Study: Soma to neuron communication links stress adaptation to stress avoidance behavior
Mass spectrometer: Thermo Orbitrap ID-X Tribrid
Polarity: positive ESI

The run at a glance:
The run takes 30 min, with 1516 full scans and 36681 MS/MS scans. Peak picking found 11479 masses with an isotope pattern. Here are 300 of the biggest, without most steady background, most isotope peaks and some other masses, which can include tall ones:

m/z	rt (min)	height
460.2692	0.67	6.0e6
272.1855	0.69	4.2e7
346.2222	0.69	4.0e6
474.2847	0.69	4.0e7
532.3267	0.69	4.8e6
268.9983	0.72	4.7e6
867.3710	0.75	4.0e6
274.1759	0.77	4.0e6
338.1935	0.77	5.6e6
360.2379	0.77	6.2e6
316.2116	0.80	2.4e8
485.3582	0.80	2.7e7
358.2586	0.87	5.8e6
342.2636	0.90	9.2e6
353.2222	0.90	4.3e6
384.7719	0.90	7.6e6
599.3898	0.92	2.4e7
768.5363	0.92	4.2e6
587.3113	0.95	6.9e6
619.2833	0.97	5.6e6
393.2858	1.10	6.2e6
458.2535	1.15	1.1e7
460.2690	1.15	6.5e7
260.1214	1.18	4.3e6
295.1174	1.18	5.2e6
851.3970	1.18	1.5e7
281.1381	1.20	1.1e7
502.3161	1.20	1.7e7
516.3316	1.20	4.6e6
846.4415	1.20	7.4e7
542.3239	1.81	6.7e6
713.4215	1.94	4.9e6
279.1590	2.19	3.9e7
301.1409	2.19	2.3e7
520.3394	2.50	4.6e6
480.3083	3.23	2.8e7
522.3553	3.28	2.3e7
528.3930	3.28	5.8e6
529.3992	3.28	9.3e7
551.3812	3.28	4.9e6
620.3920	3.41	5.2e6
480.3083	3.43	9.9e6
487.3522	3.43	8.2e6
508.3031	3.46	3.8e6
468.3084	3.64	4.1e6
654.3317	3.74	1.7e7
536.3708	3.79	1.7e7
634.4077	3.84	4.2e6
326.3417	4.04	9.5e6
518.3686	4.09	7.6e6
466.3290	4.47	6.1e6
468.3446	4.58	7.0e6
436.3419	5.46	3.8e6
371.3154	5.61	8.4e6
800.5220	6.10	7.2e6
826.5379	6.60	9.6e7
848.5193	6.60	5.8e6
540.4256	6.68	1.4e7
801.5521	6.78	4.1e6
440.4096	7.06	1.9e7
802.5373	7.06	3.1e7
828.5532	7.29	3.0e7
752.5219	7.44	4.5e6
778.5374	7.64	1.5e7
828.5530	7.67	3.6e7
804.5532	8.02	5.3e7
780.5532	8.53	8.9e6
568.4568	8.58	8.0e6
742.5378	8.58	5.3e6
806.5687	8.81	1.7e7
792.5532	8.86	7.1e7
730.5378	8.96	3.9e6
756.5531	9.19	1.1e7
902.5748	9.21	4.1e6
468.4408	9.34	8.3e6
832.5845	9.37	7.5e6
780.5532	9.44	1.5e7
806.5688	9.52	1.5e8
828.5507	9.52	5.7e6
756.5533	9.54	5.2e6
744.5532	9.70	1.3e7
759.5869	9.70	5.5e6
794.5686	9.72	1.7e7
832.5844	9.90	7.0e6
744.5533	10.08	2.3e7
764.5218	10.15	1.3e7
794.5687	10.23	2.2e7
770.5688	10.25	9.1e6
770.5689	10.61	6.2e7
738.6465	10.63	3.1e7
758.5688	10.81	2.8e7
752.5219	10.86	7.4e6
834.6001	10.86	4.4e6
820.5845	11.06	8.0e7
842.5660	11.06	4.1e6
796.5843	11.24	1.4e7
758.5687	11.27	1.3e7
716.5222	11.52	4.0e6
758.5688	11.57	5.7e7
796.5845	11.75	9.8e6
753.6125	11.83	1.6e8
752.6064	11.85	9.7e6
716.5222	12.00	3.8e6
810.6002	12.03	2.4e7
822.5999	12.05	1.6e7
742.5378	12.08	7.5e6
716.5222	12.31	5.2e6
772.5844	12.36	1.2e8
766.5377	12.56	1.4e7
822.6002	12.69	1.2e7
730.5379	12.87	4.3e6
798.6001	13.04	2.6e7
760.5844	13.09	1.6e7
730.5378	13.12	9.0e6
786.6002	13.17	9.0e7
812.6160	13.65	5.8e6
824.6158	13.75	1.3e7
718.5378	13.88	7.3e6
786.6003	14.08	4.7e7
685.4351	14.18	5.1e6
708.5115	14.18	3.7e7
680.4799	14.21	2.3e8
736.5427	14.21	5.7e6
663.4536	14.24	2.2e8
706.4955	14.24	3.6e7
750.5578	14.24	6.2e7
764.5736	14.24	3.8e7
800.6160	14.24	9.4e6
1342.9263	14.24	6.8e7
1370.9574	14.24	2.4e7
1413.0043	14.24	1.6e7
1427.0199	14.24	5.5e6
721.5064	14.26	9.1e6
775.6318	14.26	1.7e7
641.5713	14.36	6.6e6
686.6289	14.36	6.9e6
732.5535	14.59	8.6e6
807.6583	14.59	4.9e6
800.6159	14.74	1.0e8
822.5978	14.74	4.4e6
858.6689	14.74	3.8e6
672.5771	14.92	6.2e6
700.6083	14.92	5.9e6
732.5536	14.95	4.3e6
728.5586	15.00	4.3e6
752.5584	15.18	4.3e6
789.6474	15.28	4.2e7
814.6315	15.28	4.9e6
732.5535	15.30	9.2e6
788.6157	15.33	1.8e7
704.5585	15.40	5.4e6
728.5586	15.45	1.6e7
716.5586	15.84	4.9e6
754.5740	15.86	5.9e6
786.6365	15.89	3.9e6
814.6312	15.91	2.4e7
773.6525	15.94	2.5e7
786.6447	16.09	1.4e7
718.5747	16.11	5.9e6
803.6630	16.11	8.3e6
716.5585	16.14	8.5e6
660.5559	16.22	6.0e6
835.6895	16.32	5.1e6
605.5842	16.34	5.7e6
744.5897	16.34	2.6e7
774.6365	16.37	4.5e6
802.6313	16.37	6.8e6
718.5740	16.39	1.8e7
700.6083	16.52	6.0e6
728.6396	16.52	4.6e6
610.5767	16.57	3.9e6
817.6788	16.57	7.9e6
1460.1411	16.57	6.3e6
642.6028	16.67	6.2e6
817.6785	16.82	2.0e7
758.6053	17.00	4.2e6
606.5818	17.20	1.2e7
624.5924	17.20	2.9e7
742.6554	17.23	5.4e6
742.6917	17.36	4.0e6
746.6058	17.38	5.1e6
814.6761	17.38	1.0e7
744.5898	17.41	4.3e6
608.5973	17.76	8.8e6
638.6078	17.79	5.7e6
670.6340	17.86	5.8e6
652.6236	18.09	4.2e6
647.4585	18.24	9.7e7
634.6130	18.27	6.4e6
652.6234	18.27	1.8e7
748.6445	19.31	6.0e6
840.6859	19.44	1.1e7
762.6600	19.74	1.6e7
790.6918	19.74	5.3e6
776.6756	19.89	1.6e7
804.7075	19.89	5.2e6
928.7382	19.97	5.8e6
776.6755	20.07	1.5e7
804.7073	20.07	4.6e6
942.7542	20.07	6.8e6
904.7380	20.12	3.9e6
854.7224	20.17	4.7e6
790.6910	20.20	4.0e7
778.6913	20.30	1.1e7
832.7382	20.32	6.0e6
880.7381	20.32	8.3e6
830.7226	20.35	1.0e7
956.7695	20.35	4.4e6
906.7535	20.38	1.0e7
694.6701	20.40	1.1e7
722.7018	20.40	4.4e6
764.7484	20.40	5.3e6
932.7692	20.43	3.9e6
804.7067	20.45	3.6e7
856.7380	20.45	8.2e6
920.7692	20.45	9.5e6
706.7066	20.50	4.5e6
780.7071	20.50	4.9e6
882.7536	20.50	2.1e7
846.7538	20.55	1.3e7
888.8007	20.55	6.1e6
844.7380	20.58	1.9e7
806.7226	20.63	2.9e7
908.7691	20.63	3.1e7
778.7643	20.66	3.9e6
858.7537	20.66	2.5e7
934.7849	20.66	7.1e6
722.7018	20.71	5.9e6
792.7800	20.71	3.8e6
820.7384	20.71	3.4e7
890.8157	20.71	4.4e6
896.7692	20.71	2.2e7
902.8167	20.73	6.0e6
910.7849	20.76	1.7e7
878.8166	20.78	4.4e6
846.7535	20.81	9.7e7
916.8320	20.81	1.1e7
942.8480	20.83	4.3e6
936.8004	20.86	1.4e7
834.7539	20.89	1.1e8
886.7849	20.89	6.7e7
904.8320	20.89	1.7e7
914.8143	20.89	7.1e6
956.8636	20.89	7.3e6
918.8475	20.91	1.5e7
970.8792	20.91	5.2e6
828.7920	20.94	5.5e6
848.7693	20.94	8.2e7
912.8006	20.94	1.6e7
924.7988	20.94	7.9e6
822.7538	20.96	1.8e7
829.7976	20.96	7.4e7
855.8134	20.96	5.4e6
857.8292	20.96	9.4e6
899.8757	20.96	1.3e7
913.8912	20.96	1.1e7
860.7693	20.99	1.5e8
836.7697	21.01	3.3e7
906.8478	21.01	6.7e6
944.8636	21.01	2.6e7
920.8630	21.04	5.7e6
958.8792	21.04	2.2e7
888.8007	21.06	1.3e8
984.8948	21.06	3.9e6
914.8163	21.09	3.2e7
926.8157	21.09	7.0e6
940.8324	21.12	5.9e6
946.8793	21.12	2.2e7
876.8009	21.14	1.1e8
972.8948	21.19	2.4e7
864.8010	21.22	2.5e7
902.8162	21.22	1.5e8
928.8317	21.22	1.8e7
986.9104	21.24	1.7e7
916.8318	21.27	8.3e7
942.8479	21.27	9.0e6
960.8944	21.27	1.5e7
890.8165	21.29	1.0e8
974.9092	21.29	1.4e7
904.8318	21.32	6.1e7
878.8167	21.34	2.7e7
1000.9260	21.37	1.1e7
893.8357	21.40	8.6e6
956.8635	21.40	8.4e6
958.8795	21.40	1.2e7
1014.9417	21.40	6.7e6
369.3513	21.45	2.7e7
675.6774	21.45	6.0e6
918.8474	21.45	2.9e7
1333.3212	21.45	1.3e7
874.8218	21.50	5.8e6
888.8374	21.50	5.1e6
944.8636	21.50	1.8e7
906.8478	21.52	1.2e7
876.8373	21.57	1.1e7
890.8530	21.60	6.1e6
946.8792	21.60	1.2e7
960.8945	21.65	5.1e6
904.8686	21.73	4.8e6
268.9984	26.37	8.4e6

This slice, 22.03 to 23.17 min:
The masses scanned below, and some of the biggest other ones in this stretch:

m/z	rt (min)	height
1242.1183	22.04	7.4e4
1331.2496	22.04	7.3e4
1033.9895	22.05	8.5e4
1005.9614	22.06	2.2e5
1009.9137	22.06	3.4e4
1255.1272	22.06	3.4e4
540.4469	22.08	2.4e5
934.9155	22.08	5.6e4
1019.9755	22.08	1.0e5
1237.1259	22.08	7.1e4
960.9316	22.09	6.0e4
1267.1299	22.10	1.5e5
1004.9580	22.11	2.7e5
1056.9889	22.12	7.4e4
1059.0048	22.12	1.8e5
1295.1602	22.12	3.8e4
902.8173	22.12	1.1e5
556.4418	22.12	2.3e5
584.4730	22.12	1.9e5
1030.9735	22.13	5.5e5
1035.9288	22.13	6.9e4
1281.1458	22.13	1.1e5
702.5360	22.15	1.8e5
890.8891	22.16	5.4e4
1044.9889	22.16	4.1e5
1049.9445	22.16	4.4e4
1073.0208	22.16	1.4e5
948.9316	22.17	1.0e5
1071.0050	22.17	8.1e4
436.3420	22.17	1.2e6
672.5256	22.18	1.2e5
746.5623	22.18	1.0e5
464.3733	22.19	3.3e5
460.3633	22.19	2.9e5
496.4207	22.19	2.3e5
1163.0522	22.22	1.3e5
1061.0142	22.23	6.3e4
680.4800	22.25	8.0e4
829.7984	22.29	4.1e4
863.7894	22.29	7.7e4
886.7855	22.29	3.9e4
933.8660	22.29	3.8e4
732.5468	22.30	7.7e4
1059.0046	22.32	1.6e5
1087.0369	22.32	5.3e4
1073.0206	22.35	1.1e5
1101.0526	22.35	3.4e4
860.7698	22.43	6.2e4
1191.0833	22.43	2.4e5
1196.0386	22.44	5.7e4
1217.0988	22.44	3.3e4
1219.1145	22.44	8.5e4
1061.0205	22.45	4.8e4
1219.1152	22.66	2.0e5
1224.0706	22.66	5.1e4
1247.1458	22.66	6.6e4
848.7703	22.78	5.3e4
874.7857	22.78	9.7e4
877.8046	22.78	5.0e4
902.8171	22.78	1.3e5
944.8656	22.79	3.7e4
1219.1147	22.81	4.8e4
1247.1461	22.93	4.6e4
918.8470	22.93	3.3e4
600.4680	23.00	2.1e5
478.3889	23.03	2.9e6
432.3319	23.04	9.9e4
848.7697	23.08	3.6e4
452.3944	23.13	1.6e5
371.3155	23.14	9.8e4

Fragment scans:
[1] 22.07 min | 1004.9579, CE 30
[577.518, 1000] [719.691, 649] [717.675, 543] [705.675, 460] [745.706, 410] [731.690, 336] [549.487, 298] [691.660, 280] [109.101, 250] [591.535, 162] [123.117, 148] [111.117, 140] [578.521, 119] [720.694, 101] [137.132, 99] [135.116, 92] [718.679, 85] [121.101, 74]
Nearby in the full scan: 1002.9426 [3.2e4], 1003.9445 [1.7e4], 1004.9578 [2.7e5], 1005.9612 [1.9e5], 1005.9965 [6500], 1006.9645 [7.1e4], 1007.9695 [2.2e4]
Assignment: Level 3: TG 61:1 | C64H122O6 | [M+NH4]+. Only the total of carbons and double bonds is known.
Annotated peaks: 109.101 = C8H13+ | 111.117 = C8H15+ | 121.101 = C9H13+ | 123.117 = C9H15+ | 135.116 = C10H15+ | 137.132 = C10H17+ | 577.518 = C37H69O4+ | 591.535 = C38H71O4+ | 691.660 = C45H87O4+ | 705.675 = C46H89O4+ | 717.675 = C47H89O4+ | 719.691 = C47H91O4+ | 731.690 = C48H91O4+ | 745.706 = C49H93O4+

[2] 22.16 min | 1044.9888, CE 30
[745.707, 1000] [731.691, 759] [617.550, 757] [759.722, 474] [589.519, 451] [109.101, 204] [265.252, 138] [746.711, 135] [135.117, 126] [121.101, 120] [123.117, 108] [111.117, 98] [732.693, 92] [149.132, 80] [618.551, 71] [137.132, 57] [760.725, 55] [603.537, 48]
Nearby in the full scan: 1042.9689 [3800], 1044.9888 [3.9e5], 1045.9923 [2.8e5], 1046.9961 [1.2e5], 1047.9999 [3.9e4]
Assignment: Likely formula C67H126O6 ([M+NH4]+, ion C67H130NO6+).
Annotated peaks: 109.101 = C8H13+ | 111.117 = C8H15+ | 121.101 = C9H13+ | 123.117 = C9H15+ | 135.117 = C10H15+ | 137.132 = C10H17+ | 149.132 = C11H17+ | 265.252 = C18H33O+ | 589.519 = C38H69O4+ | 617.550 = C40H73O4+ | 731.691 = C48H91O4+ | 745.707 = C49H93O4+ | 759.722 = C50H95O4+

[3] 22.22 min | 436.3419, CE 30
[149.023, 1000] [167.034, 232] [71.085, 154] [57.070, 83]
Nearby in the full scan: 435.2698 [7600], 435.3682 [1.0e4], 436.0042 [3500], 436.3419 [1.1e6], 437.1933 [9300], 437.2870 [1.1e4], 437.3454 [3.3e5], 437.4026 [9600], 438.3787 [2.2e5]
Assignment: Likely formula C26H42O4 ([M+NH4]+, ion C26H46NO4+).
Annotated peaks: 57.070 = C4H9+ | 71.085 = C5H11+ | 149.023 = C8H5O3+ | 167.034 = C8H7O4+
Ranked candidates for C26H42O4 [M+NH4]+: Dinonyl phthalate, CCCCCCCCCOC(=O)c1ccccc1C(=O)OCCCCCCCCC 0.11 | Octyl decyl phthalate, CCCCCCCCCCOC(=O)c1ccccc1C(=O)OCCCCCCCC 0.05 | 1-O-heptyl 2-O-undecyl benzene-1,2-dicarboxylate, CCCCCCCCCCCOC(=O)c1ccccc1C(=O)OCCCCCCC 0.04 | bis(2-ethylheptyl) benzene-1,2-dicarboxylate, CCCCCC(CC)COC(=O)c1ccccc1C(=O)OCC(CC)CCCCC 0.03 | other 0.77

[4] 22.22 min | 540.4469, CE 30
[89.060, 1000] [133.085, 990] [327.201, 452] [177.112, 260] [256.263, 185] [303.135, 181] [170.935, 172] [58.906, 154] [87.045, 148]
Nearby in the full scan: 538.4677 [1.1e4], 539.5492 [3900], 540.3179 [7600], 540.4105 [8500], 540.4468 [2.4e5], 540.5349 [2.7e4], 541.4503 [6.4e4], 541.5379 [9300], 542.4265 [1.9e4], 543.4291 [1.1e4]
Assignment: [M+NH4]+ of C28H58O8; a weak lead is CCCCCCCCCCCCCCOCCOCCOCCOCCOCCOCCOCCO or something close to it. Likely class: Organooxygen compounds.
Annotated peaks: 87.045 = C4H7O2+ | 256.263 = C16H34NO+ | 327.201 = C14H31O8+

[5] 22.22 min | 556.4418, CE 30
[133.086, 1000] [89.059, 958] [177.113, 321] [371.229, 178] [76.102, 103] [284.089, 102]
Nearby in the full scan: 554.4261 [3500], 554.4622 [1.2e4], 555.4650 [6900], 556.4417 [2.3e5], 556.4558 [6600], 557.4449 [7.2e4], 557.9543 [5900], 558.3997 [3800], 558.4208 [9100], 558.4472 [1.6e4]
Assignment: [M+NH4]+ of C28H58O9; probably Octaethylene glycol monododecyl ether, CCCCCCCCCCCCOCCOCCOCCOCCOCCOCCOCCOCCO or a near isomer. Likely class: Organooxygen compounds.
Annotated peaks: 89.059 = C4H9O2+ | 133.086 = C6H13O3+ | 177.113 = C8H17O4+

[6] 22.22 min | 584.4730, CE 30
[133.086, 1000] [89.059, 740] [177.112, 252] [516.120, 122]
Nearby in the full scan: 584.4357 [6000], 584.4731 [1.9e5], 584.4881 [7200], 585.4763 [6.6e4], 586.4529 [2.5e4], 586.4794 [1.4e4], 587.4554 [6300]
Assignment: [M+NH4]+ of C30H62O9; a weak lead is CCCCCCCCCCCCCCOCCOCCOCCOCCOCCOCCOCCOCCO or something close to it.
Annotated peaks: 89.059 = C4H9O2+ | 133.086 = C6H13O3+ | 177.112 = C8H17O4+

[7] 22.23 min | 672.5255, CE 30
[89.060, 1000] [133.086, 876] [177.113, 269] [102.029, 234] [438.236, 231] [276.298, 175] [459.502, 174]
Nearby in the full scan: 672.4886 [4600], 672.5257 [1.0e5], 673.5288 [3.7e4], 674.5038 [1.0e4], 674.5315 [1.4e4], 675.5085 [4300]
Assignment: [M+NH4]+ of C34H70O11; a weak lead is CCCCCCCCCCCCCCOCCOCCOCCOCCOCCOCCOCCOCCOCCOCCO or something close to it.
Annotated peaks: 89.060 = C4H9O2+ | 133.086 = C6H13O3+ | 177.113 = C8H17O4+

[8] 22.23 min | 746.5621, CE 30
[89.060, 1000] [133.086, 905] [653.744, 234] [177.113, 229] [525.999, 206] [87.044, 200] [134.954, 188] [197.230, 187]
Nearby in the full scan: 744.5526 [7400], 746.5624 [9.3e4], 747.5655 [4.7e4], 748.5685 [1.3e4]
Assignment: Likely formula C37H76O13 ([M+NH4]+, ion C37H80NO13+). Likely class: Organooxygen compounds.
Annotated peaks: 87.044 = C4H7O2+ | 89.060 = C4H9O2+ | 133.086 = C6H13O3+ | 177.113 = C8H17O4+
Ranked candidates for C37H76O13 [M+NH4]+: CCCCCCCCCCCCCOCCOCCOCCOCCOCCOCCOCCOCCOCCOCCOCCOCCO 0.46 | CC(C)CCCCCCCCCCOCCOCCOCCOCCOCCOCCOCCOCCOCCOCCOCCOCCO 0.04 | other 0.50

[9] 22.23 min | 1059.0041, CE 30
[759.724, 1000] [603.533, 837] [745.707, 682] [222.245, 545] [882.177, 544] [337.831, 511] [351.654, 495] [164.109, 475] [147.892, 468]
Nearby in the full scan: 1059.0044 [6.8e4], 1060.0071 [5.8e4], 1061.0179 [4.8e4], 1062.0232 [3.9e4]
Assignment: Best ion formula, uncertain: C68H132NO6+. Some main peaks are unassigned, so the spectrum may be mixed.

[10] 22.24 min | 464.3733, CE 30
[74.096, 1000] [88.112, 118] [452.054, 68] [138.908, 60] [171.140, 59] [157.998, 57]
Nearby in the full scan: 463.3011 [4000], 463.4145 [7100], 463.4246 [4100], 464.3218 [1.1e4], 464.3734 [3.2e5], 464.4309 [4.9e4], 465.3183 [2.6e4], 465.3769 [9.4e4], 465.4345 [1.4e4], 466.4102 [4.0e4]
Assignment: Best ion formula, uncertain: C28H50NO4+.
Annotated peaks: 74.096 = C4H12N+ | 88.112 = C5H14N+

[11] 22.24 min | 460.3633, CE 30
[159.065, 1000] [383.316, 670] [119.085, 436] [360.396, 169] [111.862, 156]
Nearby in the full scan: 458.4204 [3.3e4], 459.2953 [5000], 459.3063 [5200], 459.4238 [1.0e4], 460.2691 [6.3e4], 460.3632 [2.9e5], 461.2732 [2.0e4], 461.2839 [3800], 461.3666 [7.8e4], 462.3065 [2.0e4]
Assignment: Best ion formula, uncertain: C25H50NO6+.
Annotated peaks: 119.085 = C9H11+ | 159.065 = C7H11O4+ | 383.316 = C23H43O4+ (C2H7NO2 lost)

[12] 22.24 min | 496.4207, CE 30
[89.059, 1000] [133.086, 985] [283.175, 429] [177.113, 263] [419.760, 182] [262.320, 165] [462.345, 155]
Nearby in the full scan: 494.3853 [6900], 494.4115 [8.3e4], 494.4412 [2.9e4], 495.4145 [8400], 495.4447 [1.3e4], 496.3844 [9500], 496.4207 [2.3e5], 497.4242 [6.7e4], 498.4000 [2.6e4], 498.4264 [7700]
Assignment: Likely formula C26H54O7 ([M+NH4]+, ion C26H58NO7+).
Annotated peaks: 283.175 = C12H27O7+

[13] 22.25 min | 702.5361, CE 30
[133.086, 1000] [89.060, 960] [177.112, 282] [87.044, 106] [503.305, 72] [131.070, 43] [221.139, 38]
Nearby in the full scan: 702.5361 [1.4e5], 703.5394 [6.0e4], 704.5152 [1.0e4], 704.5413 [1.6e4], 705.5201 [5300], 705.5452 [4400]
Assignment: Best ion formula, uncertain: C35H76NO12+.
Annotated peaks: 87.044 = C4H7O2+ | 89.060 = C4H9O2+ | 131.070 = C6H11O3+ | 133.086 = C6H13O3+ | 177.112 = C8H17O4+ | 503.305 = C22H47O12+
Ranked candidates for C35H72O12 [M+NH4]+: CCCCCCCCCCCCCOCCOCCOCCOCCOCCOCCOCCOCCOCCOCCOCCO 0.41 | other 0.59

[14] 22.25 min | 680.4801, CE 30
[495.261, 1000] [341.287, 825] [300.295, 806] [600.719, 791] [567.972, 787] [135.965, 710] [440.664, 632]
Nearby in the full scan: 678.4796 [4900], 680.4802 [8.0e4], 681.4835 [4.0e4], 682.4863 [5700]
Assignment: Best ion formula, uncertain: C42H67NO4P+. A better scan would help confirm this. Some main peaks are unassigned, so the spectrum may be mixed.

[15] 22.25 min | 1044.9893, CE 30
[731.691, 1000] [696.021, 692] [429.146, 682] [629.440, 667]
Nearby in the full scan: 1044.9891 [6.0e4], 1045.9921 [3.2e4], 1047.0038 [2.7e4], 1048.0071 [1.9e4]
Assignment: Best ion formula, uncertain: C67H130NO6+.

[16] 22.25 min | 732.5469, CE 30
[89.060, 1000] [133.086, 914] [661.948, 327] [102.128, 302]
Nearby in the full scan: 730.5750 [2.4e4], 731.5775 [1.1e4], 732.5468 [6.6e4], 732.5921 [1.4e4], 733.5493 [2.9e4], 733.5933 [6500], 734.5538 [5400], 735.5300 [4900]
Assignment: Best ion formula, uncertain: C36H78NO13+.
Annotated peaks: 89.060 = C4H9O2+ | 133.086 = C6H13O3+

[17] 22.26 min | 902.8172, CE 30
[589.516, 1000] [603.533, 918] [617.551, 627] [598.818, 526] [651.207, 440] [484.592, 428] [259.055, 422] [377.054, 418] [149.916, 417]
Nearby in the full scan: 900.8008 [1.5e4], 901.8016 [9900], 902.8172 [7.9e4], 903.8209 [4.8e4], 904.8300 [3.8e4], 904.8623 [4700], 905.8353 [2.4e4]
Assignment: triacylglycerol; TG 54:3; C57H104O6; [M+NH4]+.
Annotated peaks: 603.533 = C39H71O4+ | 617.551 = C40H73O4+

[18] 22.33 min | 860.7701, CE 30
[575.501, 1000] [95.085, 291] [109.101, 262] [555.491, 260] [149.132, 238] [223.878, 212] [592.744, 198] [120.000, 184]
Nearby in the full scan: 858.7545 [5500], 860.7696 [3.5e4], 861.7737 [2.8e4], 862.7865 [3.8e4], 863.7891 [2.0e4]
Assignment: [M+NH4]+ of TG 51:3, C54H98O6 (rule-based lipid annotation). Only the total of carbons and double bonds is known.
Annotated peaks: 95.085 = C7H11+ | 109.101 = C8H13+ | 149.132 = C11H17+ | 575.501 = C37H67O4+

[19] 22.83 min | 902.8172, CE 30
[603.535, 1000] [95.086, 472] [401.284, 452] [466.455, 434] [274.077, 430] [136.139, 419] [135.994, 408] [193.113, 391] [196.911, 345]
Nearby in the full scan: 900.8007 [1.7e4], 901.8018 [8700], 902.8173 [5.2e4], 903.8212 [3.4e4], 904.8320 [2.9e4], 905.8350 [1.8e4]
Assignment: [M+NH4]+ of TG 54:3, C57H104O6 (rule-based lipid annotation).
Annotated peaks: 95.086 = C7H11+ | 401.284 = C29H37O+ | 603.535 = C39H71O4+

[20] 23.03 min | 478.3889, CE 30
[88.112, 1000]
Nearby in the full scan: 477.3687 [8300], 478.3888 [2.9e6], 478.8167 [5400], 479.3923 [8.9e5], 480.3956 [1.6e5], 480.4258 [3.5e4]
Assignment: Ion formula C29H52NO4+; adduct and structure open. Likely class: Steroids and steroid derivatives. A better scan would help confirm this.
Annotated peaks: 88.112 = C5H14N+

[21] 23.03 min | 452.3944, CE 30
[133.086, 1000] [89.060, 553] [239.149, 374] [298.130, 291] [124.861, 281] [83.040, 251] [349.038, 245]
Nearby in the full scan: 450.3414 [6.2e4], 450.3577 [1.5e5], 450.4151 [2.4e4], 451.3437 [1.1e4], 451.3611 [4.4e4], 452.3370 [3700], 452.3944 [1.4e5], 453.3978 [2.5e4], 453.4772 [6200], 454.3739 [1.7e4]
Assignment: Likely formula C24H50O6 ([M+NH4]+, ion C24H54NO6+). Likely class: Organooxygen compounds.
Annotated peaks: 239.149 = C10H23O6+

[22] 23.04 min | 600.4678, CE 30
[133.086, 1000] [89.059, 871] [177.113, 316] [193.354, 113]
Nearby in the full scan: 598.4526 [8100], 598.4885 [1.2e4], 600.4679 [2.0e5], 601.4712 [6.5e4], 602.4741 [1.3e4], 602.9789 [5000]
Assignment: [M+NH4]+ of C30H62O10; probably Polidocanol, CCCCCCCCCCCCOCCOCCOCCOCCOCCOCCOCCOCCOCCO or a near isomer. Likely class: Organooxygen compounds.
Annotated peaks: 89.059 = C4H9O2+ | 133.086 = C6H13O3+ | 177.113 = C8H17O4+

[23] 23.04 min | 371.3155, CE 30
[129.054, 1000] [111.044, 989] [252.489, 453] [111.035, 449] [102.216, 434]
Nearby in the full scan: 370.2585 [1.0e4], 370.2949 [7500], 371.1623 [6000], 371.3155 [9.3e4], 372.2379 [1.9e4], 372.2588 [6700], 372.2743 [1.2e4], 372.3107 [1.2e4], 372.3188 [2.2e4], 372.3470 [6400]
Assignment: Ion formula C22H43O4+; adduct and structure open.
Annotated peaks: 111.044 = C6H7O2+ | 129.054 = C6H9O3+

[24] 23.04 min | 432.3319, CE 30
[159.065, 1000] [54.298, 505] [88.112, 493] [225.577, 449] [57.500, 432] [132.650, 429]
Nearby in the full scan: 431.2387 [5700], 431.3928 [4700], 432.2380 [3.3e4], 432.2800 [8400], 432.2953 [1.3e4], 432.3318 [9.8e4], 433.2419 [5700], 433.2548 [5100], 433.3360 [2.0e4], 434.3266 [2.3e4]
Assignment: Best ion formula, uncertain: C23H46NO6+. A better scan would help confirm this. Some main peaks are unassigned, so the spectrum may be mixed.

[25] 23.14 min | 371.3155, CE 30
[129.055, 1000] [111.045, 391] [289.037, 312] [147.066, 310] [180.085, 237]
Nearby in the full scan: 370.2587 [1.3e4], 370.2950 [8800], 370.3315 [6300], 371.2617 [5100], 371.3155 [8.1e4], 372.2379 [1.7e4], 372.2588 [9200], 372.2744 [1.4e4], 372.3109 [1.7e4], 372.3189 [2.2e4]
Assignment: Ion formula C22H43O4+; adduct and structure open.
Annotated peaks: 111.045 = C6H7O2+ | 129.055 = C6H9O3+ | 147.066 = C6H11O4+

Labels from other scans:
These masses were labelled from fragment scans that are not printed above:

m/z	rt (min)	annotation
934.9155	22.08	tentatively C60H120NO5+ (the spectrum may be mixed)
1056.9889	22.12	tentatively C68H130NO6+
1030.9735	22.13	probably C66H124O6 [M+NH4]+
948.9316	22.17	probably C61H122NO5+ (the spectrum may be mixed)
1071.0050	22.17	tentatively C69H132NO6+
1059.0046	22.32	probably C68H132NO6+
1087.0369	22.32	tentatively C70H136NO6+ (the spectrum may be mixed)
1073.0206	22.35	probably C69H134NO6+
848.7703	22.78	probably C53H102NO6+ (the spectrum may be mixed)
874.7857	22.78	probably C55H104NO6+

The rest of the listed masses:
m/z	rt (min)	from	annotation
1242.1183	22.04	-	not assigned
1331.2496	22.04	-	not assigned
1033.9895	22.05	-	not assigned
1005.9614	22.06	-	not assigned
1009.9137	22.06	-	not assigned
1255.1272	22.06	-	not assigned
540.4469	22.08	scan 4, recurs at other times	tentatively CCCCCCCCCCCCCCOCCOCCOCCOCCOCCOCCOCCO or an isomer, C28H58O8 [M+NH4]+, usually a lab contaminant (perhaps background, or a peak's tail)
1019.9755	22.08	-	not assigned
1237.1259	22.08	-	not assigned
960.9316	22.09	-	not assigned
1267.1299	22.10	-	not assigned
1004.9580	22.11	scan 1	TG 61:1, C64H122O6 [M+NH4]+
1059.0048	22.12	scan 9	tentatively C68H132NO6+ (the spectrum may be mixed)
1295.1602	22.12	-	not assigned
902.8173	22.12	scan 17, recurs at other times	TG 54:3, C57H104O6 [M+NH4]+ (perhaps background, or a peak's tail)
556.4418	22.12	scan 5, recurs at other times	likely Octaethylene glycol monododecyl ether or an isomer, C28H58O9 [M+NH4]+, usually a lab contaminant (perhaps background, or a peak's tail)
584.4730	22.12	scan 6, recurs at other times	tentatively CCCCCCCCCCCCCCOCCOCCOCCOCCOCCOCCOCCOCCO or an isomer, C30H62O9 [M+NH4]+, usually a lab contaminant (perhaps background, or a peak's tail)
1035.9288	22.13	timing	probably [M+Na]+ of the molecule that gives 1030.9735 (C66H124O6)
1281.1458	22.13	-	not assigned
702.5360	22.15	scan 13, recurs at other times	tentatively C35H76NO12+ (perhaps background, or a peak's tail)
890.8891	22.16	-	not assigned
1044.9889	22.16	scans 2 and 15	probably C67H126O6 [M+NH4]+
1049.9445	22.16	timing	probably [M+Na]+ of the molecule that gives 1044.9889 (C67H126O6)
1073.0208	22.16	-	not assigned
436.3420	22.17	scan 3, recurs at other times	probably C26H42O4 [M+NH4]+ (perhaps background, or a peak's tail)
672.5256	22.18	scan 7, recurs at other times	tentatively CCCCCCCCCCCCCCOCCOCCOCCOCCOCCOCCOCCOCCOCCOCCO or an isomer, C34H70O11 [M+NH4]+, usually a lab contaminant (perhaps background, or a peak's tail)
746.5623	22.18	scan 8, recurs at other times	probably C37H76O13 [M+NH4]+ (perhaps background, or a peak's tail)
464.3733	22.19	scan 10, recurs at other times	tentatively C28H50NO4+ (perhaps background, or a peak's tail)
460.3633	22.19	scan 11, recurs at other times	tentatively C25H50NO6+ (perhaps background, or a peak's tail)
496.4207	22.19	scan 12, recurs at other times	probably C26H54O7 [M+NH4]+ (perhaps background, or a peak's tail)
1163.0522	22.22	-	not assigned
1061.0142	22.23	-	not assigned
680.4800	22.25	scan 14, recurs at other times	tentatively C42H67NO4P+ (the spectrum may be mixed) (perhaps background, or a peak's tail)
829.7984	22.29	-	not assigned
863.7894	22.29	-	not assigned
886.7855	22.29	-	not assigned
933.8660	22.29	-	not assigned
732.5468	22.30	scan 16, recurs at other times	tentatively C36H78NO13+ (perhaps background, or a peak's tail)
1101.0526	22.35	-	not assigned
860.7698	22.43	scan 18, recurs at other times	TG 51:3, C54H98O6 [M+NH4]+ (perhaps background, or a peak's tail)
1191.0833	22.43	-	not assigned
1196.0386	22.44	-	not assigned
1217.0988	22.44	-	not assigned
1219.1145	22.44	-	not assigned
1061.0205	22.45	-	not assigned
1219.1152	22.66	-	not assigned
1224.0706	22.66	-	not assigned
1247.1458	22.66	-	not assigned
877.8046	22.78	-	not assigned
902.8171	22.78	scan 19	TG 54:3, C57H104O6 [M+NH4]+
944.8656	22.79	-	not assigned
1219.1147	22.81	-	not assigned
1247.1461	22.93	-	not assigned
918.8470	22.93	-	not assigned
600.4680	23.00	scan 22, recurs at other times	likely Polidocanol or an isomer, C30H62O10 [M+NH4]+, usually a lab contaminant (perhaps background, or a peak's tail)
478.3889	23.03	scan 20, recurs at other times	probably C29H52NO4+ (perhaps background, or a peak's tail)
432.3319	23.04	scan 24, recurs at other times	tentatively C23H46NO6+ (the spectrum may be mixed) (perhaps background, or a peak's tail)
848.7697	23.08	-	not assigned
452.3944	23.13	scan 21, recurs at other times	probably C24H50O6 [M+NH4]+ (perhaps background, or a peak's tail)
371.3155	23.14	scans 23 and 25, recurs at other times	C22H43O4+ (perhaps background, or a peak's tail)

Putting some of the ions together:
- At 22.13 min, 2 masses probably come from one molecule, C66H124O6: 1030.9735 [M+NH4]+ and 1035.9288 [M+Na]+.
- At 22.16 min, 2 masses probably come from one molecule, C67H126O6: 1044.9889 [M+NH4]+ and 1049.9445 [M+Na]+.